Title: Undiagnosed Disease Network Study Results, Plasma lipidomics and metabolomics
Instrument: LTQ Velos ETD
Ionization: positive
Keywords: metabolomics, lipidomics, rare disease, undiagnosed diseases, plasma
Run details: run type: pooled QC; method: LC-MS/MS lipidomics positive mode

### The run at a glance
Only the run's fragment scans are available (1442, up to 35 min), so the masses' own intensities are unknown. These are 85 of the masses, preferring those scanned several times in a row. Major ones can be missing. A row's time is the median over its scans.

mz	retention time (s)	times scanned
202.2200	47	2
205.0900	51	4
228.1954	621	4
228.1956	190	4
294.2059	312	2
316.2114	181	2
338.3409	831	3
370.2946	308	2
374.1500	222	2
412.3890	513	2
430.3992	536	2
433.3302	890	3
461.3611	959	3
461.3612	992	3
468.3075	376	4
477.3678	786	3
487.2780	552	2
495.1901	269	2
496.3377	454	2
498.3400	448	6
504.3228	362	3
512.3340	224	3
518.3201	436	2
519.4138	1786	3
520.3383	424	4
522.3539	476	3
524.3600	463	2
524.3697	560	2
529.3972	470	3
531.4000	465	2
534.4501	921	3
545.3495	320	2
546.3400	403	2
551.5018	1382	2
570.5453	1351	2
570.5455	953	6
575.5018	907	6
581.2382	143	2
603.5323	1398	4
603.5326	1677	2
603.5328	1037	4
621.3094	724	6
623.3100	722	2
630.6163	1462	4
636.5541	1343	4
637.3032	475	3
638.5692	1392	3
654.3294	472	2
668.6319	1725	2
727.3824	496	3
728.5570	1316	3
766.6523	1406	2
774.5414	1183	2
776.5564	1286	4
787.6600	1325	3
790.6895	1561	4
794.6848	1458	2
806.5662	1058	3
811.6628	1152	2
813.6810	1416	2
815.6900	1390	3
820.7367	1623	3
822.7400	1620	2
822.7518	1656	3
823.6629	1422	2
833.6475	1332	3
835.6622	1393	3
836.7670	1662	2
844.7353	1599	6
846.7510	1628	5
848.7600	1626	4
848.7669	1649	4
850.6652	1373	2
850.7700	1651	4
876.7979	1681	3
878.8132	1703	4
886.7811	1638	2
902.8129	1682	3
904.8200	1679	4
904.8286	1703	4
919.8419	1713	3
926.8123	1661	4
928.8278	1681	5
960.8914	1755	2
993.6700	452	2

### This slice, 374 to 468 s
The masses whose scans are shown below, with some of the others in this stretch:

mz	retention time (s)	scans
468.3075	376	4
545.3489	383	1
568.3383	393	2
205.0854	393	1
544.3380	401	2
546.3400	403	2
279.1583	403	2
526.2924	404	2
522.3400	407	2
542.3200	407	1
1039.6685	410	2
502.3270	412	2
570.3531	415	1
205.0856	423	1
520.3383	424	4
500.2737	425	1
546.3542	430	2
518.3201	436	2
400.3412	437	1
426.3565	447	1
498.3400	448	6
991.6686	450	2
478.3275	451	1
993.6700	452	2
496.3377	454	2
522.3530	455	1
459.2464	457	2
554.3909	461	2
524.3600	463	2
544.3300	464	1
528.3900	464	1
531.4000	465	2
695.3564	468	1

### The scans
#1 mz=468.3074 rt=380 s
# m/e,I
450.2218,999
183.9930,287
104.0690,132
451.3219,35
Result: Best ion formula, uncertain: C22H47NO7P+. This scan alone may not settle the call. Some main peaks are unassigned, so the spectrum may be mixed.

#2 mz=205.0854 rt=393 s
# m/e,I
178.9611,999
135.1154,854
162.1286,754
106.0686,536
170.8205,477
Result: Best ion formula, uncertain: C12H13O3+. This scan alone may not settle the call.

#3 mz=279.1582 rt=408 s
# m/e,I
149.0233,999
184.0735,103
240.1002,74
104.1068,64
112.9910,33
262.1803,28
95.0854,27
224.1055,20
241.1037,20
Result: [M+H]+ of C16H22O4; a weak lead is Dibutyl phthalate, CCCCOC(=O)c1ccccc1C(=O)OCCCC or something close to it.

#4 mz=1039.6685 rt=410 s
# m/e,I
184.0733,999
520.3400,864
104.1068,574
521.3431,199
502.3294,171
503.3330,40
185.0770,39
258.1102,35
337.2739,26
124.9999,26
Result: Assigned ions: 184.0733 C5H15NO4P+, 104.1068 C5H14NO+. Best ion formula, uncertain: C52H101N2O14P2+. Likely class: Glycerophospholipids.

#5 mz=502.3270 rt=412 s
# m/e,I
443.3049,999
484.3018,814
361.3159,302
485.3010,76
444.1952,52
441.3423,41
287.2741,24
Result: Best ion formula, uncertain: C26H49NO6P+. This scan alone may not settle the call.

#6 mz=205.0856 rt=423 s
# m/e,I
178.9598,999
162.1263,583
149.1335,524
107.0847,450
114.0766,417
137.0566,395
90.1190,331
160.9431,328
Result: Best ion formula, uncertain: C12H13O3+. This scan alone may not settle the call.

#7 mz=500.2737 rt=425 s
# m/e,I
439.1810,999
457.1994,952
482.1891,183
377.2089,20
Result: Ion formula C23H44NNaO7P+; adduct and structure open. This scan alone may not settle the call. Some main peaks are unassigned, so the spectrum may be mixed.

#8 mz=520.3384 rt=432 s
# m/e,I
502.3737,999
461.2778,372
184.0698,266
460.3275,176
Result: Best ion formula, uncertain: C26H51NO7P+. This scan alone may not settle the call. Some main peaks are unassigned, so the spectrum may be mixed.

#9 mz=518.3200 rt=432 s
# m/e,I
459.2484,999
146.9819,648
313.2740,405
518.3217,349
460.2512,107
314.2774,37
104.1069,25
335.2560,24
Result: Neutral losses: C3H9N to 459.2484. Assigned ions: 459.2484 C21H41NaO7P+, 313.2740 C19H37O3+, 146.9819 C2H5NaO4P+. A weak lead: LPC 16:0, C24H50NO7P, [M+Na]+.

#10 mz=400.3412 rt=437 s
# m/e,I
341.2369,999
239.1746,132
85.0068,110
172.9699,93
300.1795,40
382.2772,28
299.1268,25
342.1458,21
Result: Ion formula C23H46NO4+; adduct and structure open. This scan alone may not settle the call. Some main peaks are unassigned, so the spectrum may be mixed.

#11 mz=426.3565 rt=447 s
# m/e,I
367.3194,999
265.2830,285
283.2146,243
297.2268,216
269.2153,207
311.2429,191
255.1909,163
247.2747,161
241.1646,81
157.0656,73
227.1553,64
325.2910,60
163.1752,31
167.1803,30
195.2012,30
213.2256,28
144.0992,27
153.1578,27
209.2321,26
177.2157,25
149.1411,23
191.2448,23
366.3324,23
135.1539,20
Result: Best ion formula, uncertain: C25H48NO4+.

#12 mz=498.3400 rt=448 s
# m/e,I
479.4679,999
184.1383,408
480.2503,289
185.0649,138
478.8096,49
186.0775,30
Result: Best ion formula, uncertain: C27H48NO7+. This scan alone may not settle the call. Some main peaks are unassigned, so the spectrum may be mixed.

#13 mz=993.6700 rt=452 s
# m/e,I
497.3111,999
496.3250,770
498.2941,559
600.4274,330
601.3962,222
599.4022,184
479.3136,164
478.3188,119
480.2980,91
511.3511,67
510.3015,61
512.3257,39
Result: Best ion formula, uncertain: C48H101N2O14P2+. The selected precursor is its M+2 isotope peak.

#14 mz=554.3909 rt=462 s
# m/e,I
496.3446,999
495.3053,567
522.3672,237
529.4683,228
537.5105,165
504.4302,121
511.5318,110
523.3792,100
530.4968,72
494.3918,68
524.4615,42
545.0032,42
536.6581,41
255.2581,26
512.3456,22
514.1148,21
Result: Neutral losses: CH4O to 522.3672. Best ion formula, uncertain: C26H57N3O7P+. This scan alone may not settle the call.

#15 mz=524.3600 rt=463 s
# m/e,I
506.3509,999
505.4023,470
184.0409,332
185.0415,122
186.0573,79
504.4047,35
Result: Neutral losses: H2O to 506.3509. Best ion formula, uncertain: C26H53NO7P+. The selected precursor is its M+2 isotope peak.

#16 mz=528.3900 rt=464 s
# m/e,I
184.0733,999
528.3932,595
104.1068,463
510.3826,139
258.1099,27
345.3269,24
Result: Neutral losses: H2O to 510.3826. Fragments with one fitting formula: 104.1068 C5H14NO+. Often a marker: 104.1068 (choline); isomers are possible.

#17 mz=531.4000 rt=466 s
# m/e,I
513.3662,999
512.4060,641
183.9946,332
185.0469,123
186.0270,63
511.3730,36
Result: Best ion formula, uncertain: C33H55O5+. This scan alone may not settle the call. Some main peaks are unassigned, so the spectrum may be mixed.

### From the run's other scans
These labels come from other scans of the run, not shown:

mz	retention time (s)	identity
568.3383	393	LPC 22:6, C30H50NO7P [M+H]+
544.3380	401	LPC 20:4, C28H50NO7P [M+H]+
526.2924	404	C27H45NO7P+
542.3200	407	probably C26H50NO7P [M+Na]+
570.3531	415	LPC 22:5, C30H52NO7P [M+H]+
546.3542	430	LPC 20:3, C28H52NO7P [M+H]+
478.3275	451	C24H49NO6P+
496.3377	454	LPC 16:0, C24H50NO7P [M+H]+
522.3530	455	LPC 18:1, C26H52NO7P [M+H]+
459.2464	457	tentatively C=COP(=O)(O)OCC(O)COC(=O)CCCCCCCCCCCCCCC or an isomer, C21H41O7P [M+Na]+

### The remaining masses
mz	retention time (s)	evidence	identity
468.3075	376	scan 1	tentatively C22H47NO7P+ (the spectrum may be mixed)
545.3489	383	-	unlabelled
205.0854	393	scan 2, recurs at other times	tentatively C12H13O3+ (perhaps background, or a peak's tail)
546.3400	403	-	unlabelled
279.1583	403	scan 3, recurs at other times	tentatively Dibutyl phthalate or an isomer, C16H22O4 [M+H]+, usually a lab contaminant (perhaps background, or a peak's tail)
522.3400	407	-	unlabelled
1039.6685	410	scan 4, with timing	probably [2M+H]+ of the molecule that gives 542.3200 (C26H50NO7P)
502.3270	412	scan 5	tentatively C26H49NO6P+
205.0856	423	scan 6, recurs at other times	tentatively C12H13O3+ (perhaps background, or a peak's tail)
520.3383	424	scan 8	tentatively C26H51NO7P+ (the spectrum may be mixed)
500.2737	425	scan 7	probably C23H44NNaO7P+ (the spectrum may be mixed)
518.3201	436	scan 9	tentatively LPC 16:0, C24H50NO7P [M+Na]+
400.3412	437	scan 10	probably C23H46NO4+ (the spectrum may be mixed)
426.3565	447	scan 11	tentatively C25H48NO4+
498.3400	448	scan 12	tentatively C27H48NO7+ (the spectrum may be mixed)
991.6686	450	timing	probably [2M+H]+ of the molecule that gives 496.3377 (LPC 16:0)
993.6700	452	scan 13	perhaps an isotope peak of C48H101N2O14P2+
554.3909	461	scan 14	tentatively C26H57N3O7P+
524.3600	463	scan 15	perhaps an isotope peak of C26H53NO7P+
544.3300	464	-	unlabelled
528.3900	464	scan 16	unlabelled
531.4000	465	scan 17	tentatively C33H55O5+ (the spectrum may be mixed)
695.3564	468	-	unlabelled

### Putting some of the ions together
- At 407 s, 2 masses probably come from one molecule, C26H50NO7P: 542.3200 [M+Na]+ and 1039.6685 [2M+H]+.
- At 454 s, 2 masses probably come from one molecule, LPC 16:0 (C24H50NO7P): 496.3377 [M+H]+ and 991.6686 [2M+H]+.